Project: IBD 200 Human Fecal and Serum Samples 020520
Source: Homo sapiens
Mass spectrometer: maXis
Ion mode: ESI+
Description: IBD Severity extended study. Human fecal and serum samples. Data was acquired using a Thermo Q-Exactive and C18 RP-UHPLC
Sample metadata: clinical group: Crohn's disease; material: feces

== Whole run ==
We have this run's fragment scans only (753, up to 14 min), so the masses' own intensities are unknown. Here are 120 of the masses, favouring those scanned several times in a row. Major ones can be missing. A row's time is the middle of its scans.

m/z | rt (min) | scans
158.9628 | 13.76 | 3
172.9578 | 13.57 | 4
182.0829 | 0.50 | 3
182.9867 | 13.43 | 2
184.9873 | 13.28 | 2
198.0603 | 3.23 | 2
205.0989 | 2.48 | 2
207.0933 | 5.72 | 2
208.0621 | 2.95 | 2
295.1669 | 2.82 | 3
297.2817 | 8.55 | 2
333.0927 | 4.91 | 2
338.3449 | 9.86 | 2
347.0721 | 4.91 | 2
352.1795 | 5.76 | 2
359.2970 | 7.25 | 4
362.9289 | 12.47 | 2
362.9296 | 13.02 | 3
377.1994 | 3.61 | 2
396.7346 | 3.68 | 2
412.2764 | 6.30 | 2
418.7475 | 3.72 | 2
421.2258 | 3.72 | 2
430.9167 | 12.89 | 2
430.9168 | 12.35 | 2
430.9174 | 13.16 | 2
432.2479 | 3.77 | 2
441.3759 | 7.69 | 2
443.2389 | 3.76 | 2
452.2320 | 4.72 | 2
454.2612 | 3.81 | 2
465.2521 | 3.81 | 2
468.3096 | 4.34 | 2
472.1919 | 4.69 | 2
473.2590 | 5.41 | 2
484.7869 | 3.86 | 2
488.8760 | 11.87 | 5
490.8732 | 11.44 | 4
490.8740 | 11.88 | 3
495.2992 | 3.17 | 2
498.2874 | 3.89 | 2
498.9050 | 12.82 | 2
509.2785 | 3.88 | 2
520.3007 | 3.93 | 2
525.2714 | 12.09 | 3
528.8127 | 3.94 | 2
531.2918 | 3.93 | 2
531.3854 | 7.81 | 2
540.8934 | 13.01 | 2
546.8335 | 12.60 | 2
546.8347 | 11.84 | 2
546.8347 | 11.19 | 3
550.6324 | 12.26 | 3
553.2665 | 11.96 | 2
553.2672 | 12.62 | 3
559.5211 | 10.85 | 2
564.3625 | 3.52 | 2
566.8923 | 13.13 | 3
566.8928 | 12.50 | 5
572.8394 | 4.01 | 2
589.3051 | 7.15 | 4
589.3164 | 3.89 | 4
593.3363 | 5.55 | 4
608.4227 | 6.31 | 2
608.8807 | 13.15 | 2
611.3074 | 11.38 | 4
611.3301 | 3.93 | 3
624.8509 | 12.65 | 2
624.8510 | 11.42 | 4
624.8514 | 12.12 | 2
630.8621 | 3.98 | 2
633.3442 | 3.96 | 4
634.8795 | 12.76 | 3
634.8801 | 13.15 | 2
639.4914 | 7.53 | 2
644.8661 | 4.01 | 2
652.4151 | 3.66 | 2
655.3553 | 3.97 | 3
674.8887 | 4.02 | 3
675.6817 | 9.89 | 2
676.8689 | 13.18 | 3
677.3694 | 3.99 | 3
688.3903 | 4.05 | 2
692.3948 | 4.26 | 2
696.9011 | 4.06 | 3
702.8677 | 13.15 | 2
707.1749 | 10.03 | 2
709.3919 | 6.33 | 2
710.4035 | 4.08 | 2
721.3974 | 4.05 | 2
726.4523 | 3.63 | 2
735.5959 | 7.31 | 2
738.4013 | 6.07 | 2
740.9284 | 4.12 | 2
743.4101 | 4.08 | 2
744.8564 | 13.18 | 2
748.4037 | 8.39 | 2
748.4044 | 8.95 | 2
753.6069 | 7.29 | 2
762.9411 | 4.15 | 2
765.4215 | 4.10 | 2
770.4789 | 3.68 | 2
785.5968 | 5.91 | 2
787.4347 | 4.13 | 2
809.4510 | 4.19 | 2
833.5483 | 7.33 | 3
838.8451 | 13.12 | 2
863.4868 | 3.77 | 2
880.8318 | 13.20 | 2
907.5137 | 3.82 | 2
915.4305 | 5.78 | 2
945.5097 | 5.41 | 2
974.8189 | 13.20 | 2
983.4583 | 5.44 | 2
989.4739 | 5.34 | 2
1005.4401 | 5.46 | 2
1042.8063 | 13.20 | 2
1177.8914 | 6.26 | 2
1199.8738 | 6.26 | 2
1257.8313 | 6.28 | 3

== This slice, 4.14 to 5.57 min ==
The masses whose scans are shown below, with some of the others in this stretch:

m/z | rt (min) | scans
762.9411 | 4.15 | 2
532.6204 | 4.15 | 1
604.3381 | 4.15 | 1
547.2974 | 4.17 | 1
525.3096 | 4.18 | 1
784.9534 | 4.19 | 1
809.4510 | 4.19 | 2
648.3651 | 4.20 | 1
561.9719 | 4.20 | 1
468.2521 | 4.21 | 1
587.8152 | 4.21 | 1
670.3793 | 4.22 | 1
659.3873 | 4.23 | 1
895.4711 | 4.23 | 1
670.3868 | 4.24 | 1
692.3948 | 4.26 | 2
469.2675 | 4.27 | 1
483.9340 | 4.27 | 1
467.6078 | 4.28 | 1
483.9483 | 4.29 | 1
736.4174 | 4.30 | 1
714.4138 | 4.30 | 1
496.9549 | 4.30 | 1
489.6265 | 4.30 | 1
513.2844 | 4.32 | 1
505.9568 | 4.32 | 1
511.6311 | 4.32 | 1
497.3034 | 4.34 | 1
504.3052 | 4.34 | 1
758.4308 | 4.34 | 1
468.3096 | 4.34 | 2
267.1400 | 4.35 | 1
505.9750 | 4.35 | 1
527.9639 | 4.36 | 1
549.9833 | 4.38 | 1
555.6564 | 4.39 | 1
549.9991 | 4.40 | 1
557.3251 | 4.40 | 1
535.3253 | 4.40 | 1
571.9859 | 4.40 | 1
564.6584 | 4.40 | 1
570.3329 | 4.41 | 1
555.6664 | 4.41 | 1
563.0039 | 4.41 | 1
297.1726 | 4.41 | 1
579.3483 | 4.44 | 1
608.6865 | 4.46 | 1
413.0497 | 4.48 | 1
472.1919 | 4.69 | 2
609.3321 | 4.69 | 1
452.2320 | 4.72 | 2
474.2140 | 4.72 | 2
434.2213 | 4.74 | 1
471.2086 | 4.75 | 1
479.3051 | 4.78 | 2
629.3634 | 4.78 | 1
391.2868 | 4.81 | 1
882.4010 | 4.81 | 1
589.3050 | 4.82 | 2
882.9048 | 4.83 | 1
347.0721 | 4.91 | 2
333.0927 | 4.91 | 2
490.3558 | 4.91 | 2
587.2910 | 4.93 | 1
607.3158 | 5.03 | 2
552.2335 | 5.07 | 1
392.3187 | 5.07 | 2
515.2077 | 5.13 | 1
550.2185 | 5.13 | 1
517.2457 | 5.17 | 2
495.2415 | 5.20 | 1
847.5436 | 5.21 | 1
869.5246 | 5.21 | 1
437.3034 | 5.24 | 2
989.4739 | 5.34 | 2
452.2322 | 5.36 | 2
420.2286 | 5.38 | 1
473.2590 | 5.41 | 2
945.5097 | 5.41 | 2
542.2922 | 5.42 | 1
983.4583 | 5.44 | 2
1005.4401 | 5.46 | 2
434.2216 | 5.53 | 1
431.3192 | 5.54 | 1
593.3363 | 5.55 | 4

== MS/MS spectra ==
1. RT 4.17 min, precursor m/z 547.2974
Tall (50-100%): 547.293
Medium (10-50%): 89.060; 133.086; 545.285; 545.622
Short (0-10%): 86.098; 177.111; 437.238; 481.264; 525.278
By mass alone: 89.060 C4H9O2+, 86.098 C5H12N+. Often a marker: 89.060 (polyethylene glycol unit), 86.098 (leucine or isoleucine immonium); isomers are possible.

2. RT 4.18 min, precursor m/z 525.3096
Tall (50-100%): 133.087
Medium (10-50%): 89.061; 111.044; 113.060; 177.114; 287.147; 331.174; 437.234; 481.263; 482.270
By mass alone: 89.061 C4H9O2+. Often a marker: 89.061 (polyethylene glycol unit); isomers are possible.

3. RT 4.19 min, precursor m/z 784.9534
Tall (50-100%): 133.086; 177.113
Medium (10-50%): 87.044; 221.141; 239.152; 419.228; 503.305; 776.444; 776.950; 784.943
By mass alone: 87.044 C4H7O2+.

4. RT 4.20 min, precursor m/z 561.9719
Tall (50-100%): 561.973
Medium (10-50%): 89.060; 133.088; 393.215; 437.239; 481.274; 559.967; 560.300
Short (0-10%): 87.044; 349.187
By mass alone: 89.060 C4H9O2+, 87.044 C4H7O2+. Often a marker: 89.060 (polyethylene glycol unit); isomers are possible.

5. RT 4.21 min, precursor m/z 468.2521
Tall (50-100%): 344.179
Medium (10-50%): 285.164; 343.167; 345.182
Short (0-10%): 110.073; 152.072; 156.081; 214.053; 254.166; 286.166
Tentative formulas, best first: C26H34N3O5+, score 0.38. By mass alone: 156.081 C11H10N+, 152.072 C8H10NO2+.

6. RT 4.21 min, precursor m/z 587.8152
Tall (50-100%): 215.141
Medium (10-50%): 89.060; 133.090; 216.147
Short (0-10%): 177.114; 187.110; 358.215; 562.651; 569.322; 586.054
By mass alone: 89.060 C4H9O2+.

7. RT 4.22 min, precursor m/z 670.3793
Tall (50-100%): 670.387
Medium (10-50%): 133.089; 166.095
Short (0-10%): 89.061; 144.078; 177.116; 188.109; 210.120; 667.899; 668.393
By mass alone: 89.061 C4H9O2+. Often a marker: 89.061 (polyethylene glycol unit); isomers are possible.

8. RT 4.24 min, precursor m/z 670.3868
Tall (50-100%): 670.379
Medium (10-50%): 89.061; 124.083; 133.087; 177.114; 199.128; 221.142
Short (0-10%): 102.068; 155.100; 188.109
By mass alone: 89.061 C4H9O2+. Often a marker: 89.061 (polyethylene glycol unit); isomers are possible.

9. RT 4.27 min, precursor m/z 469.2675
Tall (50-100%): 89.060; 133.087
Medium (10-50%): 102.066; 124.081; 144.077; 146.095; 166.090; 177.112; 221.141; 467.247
By mass alone: 144.077 C5H10N3O2+, 89.060 C4H9O2+. Often a marker: 89.060 (polyethylene glycol unit); isomers are possible.

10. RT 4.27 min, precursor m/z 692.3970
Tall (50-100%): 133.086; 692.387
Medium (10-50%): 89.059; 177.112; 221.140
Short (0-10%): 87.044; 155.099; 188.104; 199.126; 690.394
By mass alone: 89.059 C4H9O2+, 87.044 C4H7O2+. Often a marker: 89.059 (polyethylene glycol unit); isomers are possible.

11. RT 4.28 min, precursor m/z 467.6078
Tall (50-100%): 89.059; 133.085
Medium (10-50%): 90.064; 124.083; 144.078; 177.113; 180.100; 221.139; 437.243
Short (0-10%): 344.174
By mass alone: 89.059 C4H9O2+. Often a marker: 89.059 (polyethylene glycol unit); isomers are possible.

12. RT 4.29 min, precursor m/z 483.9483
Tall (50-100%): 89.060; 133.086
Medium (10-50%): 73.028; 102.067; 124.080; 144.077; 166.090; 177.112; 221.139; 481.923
By mass alone: 89.060 C4H9O2+, 73.028 C3H5O2+. Often a marker: 89.060 (polyethylene glycol unit); isomers are possible.

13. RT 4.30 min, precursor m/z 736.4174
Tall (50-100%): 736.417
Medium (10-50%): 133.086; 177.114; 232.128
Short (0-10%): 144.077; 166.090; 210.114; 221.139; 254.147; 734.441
Unassigned.

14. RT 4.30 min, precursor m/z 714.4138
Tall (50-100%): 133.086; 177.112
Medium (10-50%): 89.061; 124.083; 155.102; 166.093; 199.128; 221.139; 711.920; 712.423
By mass alone: 89.061 C4H9O2+. Often a marker: 89.061 (polyethylene glycol unit); isomers are possible.

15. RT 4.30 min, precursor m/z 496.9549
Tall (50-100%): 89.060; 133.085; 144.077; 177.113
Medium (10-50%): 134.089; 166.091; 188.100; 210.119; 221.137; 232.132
By mass alone: 89.060 C4H9O2+. Often a marker: 89.060 (polyethylene glycol unit); isomers are possible.

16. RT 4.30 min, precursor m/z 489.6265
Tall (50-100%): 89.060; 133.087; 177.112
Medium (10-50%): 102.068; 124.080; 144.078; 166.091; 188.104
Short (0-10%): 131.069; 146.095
By mass alone: 89.060 C4H9O2+. Often a marker: 89.060 (polyethylene glycol unit); isomers are possible.

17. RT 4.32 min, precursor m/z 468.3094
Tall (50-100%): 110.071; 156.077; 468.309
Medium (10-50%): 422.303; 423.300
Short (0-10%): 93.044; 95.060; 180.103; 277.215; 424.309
Likely formula C24H41N3O6 ([M+H]+, ion C24H42N3O6+).
Fragment ions:
- 93.044 C5H5N2+
- 95.060 C5H7N2+
- 110.071 C5H8N3+
- 156.077 C6H10N3O2+
- 180.103 C10H14NO2+
- 422.303 C23H40N3O4+ (loss of CH2O2)
- 468.309 C24H42N3O6+ (precursor)

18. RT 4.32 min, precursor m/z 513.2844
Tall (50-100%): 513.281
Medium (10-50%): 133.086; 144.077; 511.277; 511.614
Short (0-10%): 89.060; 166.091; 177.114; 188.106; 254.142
By mass alone: 89.060 C4H9O2+. Often a marker: 89.060 (polyethylene glycol unit); isomers are possible.

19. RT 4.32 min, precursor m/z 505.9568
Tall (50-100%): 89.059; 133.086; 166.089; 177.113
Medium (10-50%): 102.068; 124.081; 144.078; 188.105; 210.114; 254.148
By mass alone: 89.059 C4H9O2+. Often a marker: 89.059 (polyethylene glycol unit); isomers are possible.

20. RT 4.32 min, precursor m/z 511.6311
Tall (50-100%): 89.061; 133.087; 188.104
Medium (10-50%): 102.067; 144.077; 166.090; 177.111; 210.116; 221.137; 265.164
By mass alone: 89.061 C4H9O2+. Often a marker: 89.061 (polyethylene glycol unit); isomers are possible.

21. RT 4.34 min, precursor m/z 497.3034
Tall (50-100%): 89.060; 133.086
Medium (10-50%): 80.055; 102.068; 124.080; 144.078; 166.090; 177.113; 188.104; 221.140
By mass alone: 89.060 C4H9O2+. Often a marker: 89.060 (polyethylene glycol unit); isomers are possible.

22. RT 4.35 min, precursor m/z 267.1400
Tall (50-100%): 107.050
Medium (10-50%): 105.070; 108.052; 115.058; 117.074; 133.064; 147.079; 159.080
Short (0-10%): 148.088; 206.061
Likely formula C18H18O2 ([M+H]+, ion C18H19O2+).
Structure candidates for C18H18O2 [M+H]+, most likely first:
- 4b,5,6,10b,11,12-hexahydrochrysene-2,8-diol, Oc1ccc2c(c1)CCC1c3ccc(O)cc3CCC21, p=0.08
- Oc1ccc2c(c1)CCC1(C2)Cc2ccc(O)cc2C1, p=0.05
- Oc1ccc2c(c1)CC1(CC2)Cc2ccc(O)cc2C1, p=0.04
- none of these, p=0.83
Fragment ions:
- 105.070 C8H9+ (loss of C10H10O2)
- 107.050 C7H7O+ (loss of C11H12O)
- 159.080 C11H11O+ (loss of C7H8O)

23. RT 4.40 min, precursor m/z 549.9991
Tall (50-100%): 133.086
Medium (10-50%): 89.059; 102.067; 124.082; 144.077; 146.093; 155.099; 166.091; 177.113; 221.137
By mass alone: 89.059 C4H9O2+. Often a marker: 89.059 (polyethylene glycol unit); isomers are possible.

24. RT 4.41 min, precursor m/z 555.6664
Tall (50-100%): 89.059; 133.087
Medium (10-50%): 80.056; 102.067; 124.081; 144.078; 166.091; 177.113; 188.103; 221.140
By mass alone: 89.059 C4H9O2+. Often a marker: 89.059 (polyethylene glycol unit); isomers are possible.

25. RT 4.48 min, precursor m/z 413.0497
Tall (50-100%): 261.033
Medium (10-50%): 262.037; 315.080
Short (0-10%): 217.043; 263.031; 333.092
Likely formula C16H16N2O7S2 ([M+H]+, ion C16H17N2O7S2+).
Structure candidates for C16H16N2O7S2 [M+H]+, most likely first:
- Cc1nc(-c2ccc(OCC(C)(C)OS(=O)(=O)O)c(C#N)c2)sc1C(=O)O (in silico), p=0.19
- Cc1nc(-c2ccc(OCC(C)COS(=O)(=O)O)c(C#N)c2)sc1C(=O)O, p=0.05
- none of these, p=0.76
Fragment ions:
- 217.043 C11H9N2OS+ (loss of C5H8O6S)
- 261.033 C12H9N2O3S+ (loss of C4H8O4S)
- 315.080 C16H15N2O3S+ (loss of H2O4S)
- 333.092 C16H17N2O4S+ (loss of SO3)

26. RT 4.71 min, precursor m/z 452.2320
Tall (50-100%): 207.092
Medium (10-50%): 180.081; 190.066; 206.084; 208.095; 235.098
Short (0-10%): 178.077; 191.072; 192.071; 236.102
Neutral formula C24H29N5O4 ([M+H]+); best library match Valeryl-4-hydroxyvalsartan, SMILES CC(O)CCC(=O)N(Cc1ccc(-c2ccccc2-c2nn[nH]n2)cc1)C(C(=O)O)C(C)C.
Fragment ions:
- 180.081 C13H10N+
- 190.066 C14H8N+
- 206.084 C14H10N2+•
- 207.092 C14H11N2+

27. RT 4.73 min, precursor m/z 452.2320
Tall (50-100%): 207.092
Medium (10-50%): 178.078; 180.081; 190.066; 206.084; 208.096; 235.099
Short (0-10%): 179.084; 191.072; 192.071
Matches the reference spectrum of Valeryl-4-hydroxyvalsartan. Formula C24H29N5O4, ion [M+H]+, structure c1cc(CN(C(=O)CCC(C)O)C(C(=O)O)C(C)C)ccc1-c1ccccc1-c1nn[nH]n1.
Fragment ions:
- 178.078 C14H10+•
- 180.081 C13H10N+
- 190.066 C14H8N+
- 206.084 C14H10N2+•
- 207.092 C14H11N2+

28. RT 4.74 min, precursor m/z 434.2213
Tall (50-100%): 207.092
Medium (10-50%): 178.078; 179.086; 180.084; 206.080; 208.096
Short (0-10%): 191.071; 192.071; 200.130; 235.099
Elutes with scan 26, and together they fit one molecule, C24H29N5O4, as [M+H]+ there and [M+H-H2O]+ here. That would make the ion C24H28N5O3+.
Fragment ions:
- 178.078 C14H10+•
- 179.086 C14H11+
- 191.071 C11H11O3+
- 200.130 C10H18NO3+
- 206.080 C9H10N4O2+•
- 207.092 C14H11N2+
- 235.099 C14H11N4+ (loss of C10H17NO3)

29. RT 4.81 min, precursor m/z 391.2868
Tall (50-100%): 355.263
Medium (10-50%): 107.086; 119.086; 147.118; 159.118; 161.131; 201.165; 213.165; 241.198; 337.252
Ion formula C24H39O4+; adduct and structure open.
Fragment ions:
- 107.086 C8H11+
- 119.086 C9H11+
- 147.118 C11H15+
- 159.118 C12H15+
- 201.165 C15H21+ (loss of C9H18O4)
- 213.165 C16H21+ (loss of C8H18O4)
- 241.198 C18H25+ (loss of C6H14O4)
- 337.252 C24H33O+ (loss of 3 H2O)
- 355.263 C24H35O2+ (loss of 2 H2O)

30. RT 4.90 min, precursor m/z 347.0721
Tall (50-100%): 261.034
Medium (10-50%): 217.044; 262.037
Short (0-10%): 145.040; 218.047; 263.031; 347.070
Tentatively Cc1nc(-c2ccc(OCC(C)C(=O)O)c(C#N)c2)sc1C(=O)O (C16H14N2O5S, [M+H]+).
Structure candidates for C16H14N2O5S [M+H]+, most likely first:
- Cc1nc(-c2ccc(OCC(C)C(=O)O)c(C#N)c2)sc1C(=O)O, p=0.62
- CCC(Oc1ccc(-c2nc(C)c(C(=O)O)s2)cc1C#N)C(=O)O (in silico), p=0.04
- none of these, p=0.34
Fragment ions:
- 145.040 C8H5N2O+
- 217.044 C11H9N2OS+ (loss of C5H6O4)
- 261.034 C12H9N2O3S+ (loss of C4H6O2)
- 347.070 C16H15N2O5S+ (precursor)

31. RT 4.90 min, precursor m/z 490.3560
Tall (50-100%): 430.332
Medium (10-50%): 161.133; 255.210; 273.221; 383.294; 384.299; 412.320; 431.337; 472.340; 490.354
Likely formula C29H47NO5 ([M+H]+, ion C29H48NO5+).
Structure candidates for C29H47NO5 [M+H]+, most likely first:
- CC(=O)OC1CC(CO)CNC12OC1CC3C4CCC5CC(O)CCC5(C)C4CCC3(C)C1C2C (in silico), p=0.15
- CC(=O)OC1CCC2(C)C(CCC3C2CCC2(C)C3CC3OC4(NCC(CO)CC4O)C(C)C32)C1 (in silico), p=0.03
- none of these, p=0.82
Fragment ions:
- 161.133 C12H17+
- 255.210 C19H27+
- 273.221 C19H29O+
- 383.294 C26H39O2+ (loss of C3H9NO3)
- 412.320 C27H42NO2+ (loss of C2H6O3)
- 430.332 C27H44NO3+ (loss of C2H4O2)
- 490.354 C29H48NO5+ (precursor)

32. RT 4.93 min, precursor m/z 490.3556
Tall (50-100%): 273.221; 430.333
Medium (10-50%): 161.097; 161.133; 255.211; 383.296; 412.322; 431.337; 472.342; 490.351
Likely formula C29H47NO5 ([M+H]+, ion C29H48NO5+).
Structure candidates for C29H47NO5 [M+H]+, most likely first:
- CC(=O)OC1CC(CO)CNC12OC1CC3C4CCC5CC(O)CCC5(C)C4CCC3(C)C1C2C (in silico), p=0.15
- CC(=O)OC1CCC2(C)C(CCC3C2CCC2(C)C3CC3OC4(NCC(CO)CC4O)C(C)C32)C1 (in silico), p=0.03
- none of these, p=0.82
Fragment ions:
- 161.097 C11H13O+
- 161.133 C12H17+
- 255.211 C19H27+
- 273.221 C19H29O+
- 383.296 C26H39O2+ (loss of C3H9NO3)
- 412.322 C27H42NO2+ (loss of C2H6O3)
- 430.333 C27H44NO3+ (loss of C2H4O2)
- 472.342 C29H46NO4+ (loss of H2O)
- 490.351 C29H48NO5+ (precursor)

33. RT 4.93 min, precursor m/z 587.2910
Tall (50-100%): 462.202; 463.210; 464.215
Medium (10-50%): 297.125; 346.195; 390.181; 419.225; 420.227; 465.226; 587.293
Likely formula C33H38N4O6 ([M+H]+, ion C33H39N4O6+).
Fragment ions:
- 297.125 C17H17N2O3+
- 346.195 C24H26O2+•
- 390.181 C23H24N3O3+ (loss of C10H15NO3)
- 462.202 C26H28N3O5+ (loss of C7H11NO)
- 463.210 C28H31O6+ (loss of C5H8N4)
- 587.293 C33H39N4O6+ (precursor)

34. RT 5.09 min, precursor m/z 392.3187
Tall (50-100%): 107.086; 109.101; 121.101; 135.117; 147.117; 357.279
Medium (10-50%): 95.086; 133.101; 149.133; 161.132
Ion formula C24H42NO3+; adduct and structure open.
Fragment ions:
- 95.086 C7H11+
- 107.086 C8H11+
- 109.101 C8H13+
- 121.101 C9H13+
- 133.101 C10H13+
- 135.117 C10H15+
- 147.117 C11H15+
- 149.133 C11H17+
- 161.132 C12H17+
- 357.279 C24H37O2+ (loss of H2O + NH3)

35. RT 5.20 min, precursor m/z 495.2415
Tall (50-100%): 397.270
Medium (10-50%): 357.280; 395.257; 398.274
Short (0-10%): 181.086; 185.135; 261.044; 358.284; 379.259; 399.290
Likely formula C24H40O7S ([M+Na]+, ion C24H40NaO7S+).
Structure candidates for C24H40O7S [M+Na]+, most likely first:
- CC(CCC(=O)O)C1CCC2C3CCC4CC(OS(=O)(=O)O)CCC4(C)C3CC(O)C12C, p=0.10
- deoxycholic acid 12-sulfate, CC(CCC(=O)O)C1CCC2C3CCC4CC(O)CCC4(C)C3CC(OS(=O)(=O)O)C12C, p=0.05
- Ursodeoxycholic acid 3-sulfate, CC(CCC(=O)O)C1CCC2C3C(O)CC4CC(OS(=O)(=O)O)CCC4(C)C3CCC12C, p=0.04
- none of these, p=0.81
Fragment ions:
- 181.086 C10H13O3+
- 261.044 C10H13O6S+
- 357.280 C22H38NaO2+ (loss of C2H2O5S)
- 397.270 C24H38NaO3+ (loss of H2O4S)
- 399.290 C24H40NaO3+ (loss of O4S)

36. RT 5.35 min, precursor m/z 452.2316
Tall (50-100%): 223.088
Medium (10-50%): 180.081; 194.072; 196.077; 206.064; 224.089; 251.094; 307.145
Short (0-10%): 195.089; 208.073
Likely formula C24H29N5O4 ([M+H]+, ion C24H30N5O4+). Likely class: Carboxylic acids and derivatives.
Structure candidates for C24H29N5O4 [M+H]+, most likely first:
- CCCCC(=O)N(Cc1ccc(-c2ccccc2-c2nn[nH]n2)c(O)c1)C(C(=O)O)C(C)C (in silico), p=0.09
- Valeryl-4-hydroxyvalsartan, CC(O)CCC(=O)N(Cc1ccc(-c2ccccc2-c2nn[nH]n2)cc1)C(C(=O)O)C(C)C, p=0.04
- none of these, p=0.87
Fragment ions:
- 180.081 C13H10N+
- 194.072 C12H8N3+
- 195.089 C8H11N4O2+
- 196.077 C13H10NO+
- 208.073 C9H10N3O3+
- 223.088 C14H11N2O+
- 251.094 C14H11N4O+
- 307.145 C19H19N2O2+ (loss of C5H11N3O2)

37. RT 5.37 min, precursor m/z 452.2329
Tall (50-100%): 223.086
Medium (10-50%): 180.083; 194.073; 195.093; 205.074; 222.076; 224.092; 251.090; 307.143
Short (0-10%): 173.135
Likely formula C24H29N5O4 ([M+H]+, ion C24H30N5O4+). Likely class: Carboxylic acids and derivatives.
Structure candidates for C24H29N5O4 [M+H]+, most likely first:
- CCCCC(=O)N(Cc1ccc(-c2ccccc2-c2nn[nH]n2)c(O)c1)C(C(=O)O)C(C)C (in silico), p=0.09
- Valeryl-4-hydroxyvalsartan, CC(O)CCC(=O)N(Cc1ccc(-c2ccccc2-c2nn[nH]n2)cc1)C(C(=O)O)C(C)C, p=0.04
- none of these, p=0.87
Fragment ions:
- 194.073 C12H8N3+
- 195.093 C13H11N2+
- 205.074 C11H11NO3+•
- 251.090 C11H13N3O4+•

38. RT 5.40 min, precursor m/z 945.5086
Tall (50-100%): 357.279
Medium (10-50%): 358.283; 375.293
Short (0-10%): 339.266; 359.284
Ion formula C48H81O14S2+; adduct and structure open.
Structure candidates for C24H40O7S [2M+H]+, most likely first:
- Ursodeoxycholic acid 3-sulfate, CC(CCC(=O)O)C1CCC2C3C(O)CC4CC(OS(=O)(=O)O)CCC4(C)C3CCC12C, p=0.13
- CC(CCC(=O)O)C1CCC2C3CCC4CC(OS(=O)(=O)O)CCC4(C)C3CC(O)C12C, p=0.12
- deoxycholic acid 12-sulfate, CC(CCC(=O)O)C1CCC2C3CCC4CC(O)CCC4(C)C3CC(OS(=O)(=O)O)C12C, p=0.06
- Chenodeoxycholic acid sulfate, CC(CCC(=O)O)C1CCC2C3C(OS(=O)(=O)O)CC4CC(O)CCC4(C)C3CCC12C, p=0.04
- none of these, p=0.65
Fragment ions:
- 357.279 C24H37O2+

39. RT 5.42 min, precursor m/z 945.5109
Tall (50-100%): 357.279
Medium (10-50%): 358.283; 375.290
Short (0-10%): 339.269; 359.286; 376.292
Ion formula C48H81O14S2+; adduct and structure open.
Structure candidates for C24H40O7S [2M+H]+, most likely first:
- Ursodeoxycholic acid 3-sulfate, CC(CCC(=O)O)C1CCC2C3C(O)CC4CC(OS(=O)(=O)O)CCC4(C)C3CCC12C, p=0.13
- CC(CCC(=O)O)C1CCC2C3CCC4CC(OS(=O)(=O)O)CCC4(C)C3CC(O)C12C, p=0.12
- deoxycholic acid 12-sulfate, CC(CCC(=O)O)C1CCC2C3CCC4CC(O)CCC4(C)C3CC(OS(=O)(=O)O)C12C, p=0.06
- Chenodeoxycholic acid sulfate, CC(CCC(=O)O)C1CCC2C3C(OS(=O)(=O)O)CC4CC(O)CCC4(C)C3CCC12C, p=0.04
- none of these, p=0.65
Fragment ions:
- 339.269 C24H35O+
- 357.279 C24H37O2+
- 375.290 C24H39O3+

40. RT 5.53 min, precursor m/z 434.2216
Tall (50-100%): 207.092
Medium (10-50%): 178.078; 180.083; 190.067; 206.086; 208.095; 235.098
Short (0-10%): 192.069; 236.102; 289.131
Ion formula C24H28N5O3+; adduct and structure open.
Fragment ions:
- 178.078 C14H10+•
- 190.067 C14H8N+
- 206.086 C14H10N2+•
- 207.092 C14H11N2+
- 235.098 C14H11N4+ (loss of C10H17NO3)
- 289.131 C14H17N4O3+ (loss of C10H11N)

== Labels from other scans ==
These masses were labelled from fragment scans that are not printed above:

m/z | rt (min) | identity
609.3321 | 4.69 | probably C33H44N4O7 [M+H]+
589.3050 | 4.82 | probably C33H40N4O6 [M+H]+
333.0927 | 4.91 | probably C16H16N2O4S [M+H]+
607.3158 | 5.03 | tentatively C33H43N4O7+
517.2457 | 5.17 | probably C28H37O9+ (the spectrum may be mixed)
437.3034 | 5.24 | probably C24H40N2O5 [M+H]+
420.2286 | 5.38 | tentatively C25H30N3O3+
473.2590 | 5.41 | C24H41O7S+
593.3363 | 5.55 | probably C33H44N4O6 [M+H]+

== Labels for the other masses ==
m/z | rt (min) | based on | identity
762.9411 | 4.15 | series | likely an ethoxylated polymer, in a series with steps of C2H4O
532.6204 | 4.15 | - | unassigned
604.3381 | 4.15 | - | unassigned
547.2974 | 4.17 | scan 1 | unassigned
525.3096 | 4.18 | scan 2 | unassigned
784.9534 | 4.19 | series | likely an ethoxylated polymer, in a series with steps of C2H4O
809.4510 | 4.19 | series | likely an ethoxylated polymer, in a series with steps of C2H4O
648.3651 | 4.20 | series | likely an ethoxylated polymer, in a series with steps of C2H4O
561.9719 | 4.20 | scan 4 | unassigned
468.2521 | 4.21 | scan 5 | unassigned
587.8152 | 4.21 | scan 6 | unassigned
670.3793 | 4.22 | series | likely an ethoxylated polymer, in a series with steps of C2H4O
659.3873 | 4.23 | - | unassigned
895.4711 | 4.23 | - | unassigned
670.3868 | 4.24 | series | likely an ethoxylated polymer, in a series with steps of C2H4O
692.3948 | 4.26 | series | likely an ethoxylated polymer, in a series with steps of C2H4O
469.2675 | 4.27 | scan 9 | unassigned
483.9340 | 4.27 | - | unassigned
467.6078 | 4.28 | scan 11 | unassigned
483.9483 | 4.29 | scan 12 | unassigned
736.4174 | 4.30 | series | likely an ethoxylated polymer, in a series with steps of C2H4O
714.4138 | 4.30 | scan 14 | unassigned
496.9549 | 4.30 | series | likely an ethoxylated polymer, in a series with steps of C2H4O
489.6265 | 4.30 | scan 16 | unassigned
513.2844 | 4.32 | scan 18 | unassigned
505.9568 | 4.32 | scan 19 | unassigned
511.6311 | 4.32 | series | likely an ethoxylated polymer, in a series with steps of C2H4O
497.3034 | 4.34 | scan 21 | unassigned
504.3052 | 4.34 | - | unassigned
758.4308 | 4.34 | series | likely an ethoxylated polymer, in a series with steps of C2H4O
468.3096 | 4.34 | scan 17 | probably C24H41N3O6 [M+H]+
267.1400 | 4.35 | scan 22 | probably C18H18O2 [M+H]+
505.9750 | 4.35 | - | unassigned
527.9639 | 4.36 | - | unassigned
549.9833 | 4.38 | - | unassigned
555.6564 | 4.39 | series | likely an ethoxylated polymer, in a series with steps of C2H4O
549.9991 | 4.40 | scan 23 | unassigned
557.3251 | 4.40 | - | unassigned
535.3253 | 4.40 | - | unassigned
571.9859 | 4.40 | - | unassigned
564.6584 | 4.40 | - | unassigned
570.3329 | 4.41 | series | likely an ethoxylated polymer, in a series with steps of C2H4O
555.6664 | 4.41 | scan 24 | unassigned
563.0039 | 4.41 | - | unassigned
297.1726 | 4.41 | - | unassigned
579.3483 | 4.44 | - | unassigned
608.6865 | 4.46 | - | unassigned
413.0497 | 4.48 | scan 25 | probably C16H16N2O7S2 [M+H]+
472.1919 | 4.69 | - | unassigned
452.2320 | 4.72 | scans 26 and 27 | putatively Valeryl-4-hydroxyvalsartan, C24H29N5O4 [M+H]+
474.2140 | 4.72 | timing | probably [M+Na]+ of the molecule that gives 452.2320 (putatively Valeryl-4-hydroxyvalsartan)
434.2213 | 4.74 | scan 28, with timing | probably [M+H-H2O]+ of the molecule that gives 452.2320 (putatively Valeryl-4-hydroxyvalsartan)
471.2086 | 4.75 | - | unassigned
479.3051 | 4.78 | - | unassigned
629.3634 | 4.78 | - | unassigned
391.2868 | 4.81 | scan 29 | C24H39O4+
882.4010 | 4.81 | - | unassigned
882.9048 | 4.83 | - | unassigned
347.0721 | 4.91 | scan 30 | tentatively Cc1nc(-c2ccc(OCC(C)C(=O)O)c(C#N)c2)sc1C(=O)O, C16H14N2O5S [M+H]+
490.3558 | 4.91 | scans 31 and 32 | probably C29H47NO5 [M+H]+
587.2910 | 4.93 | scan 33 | probably C33H38N4O6 [M+H]+
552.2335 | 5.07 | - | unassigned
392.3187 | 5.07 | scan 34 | C24H42NO3+
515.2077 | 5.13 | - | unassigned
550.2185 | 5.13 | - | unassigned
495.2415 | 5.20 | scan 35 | probably C24H40O7S [M+Na]+
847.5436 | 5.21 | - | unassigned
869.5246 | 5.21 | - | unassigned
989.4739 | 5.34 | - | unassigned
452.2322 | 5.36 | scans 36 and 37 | probably C24H29N5O4 [M+H]+
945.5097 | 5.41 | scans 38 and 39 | C48H81O14S2+
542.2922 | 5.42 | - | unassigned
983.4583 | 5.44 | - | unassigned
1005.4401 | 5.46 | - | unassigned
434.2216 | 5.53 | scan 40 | C24H28N5O3+
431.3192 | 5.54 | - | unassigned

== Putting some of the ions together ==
- At 4.72 min, 3 masses probably come from one molecule, putatively Valeryl-4-hydroxyvalsartan (C24H29N5O4): 452.2320 [M+H]+, 474.2140 [M+Na]+ and 434.2213 [M+H-H2O]+.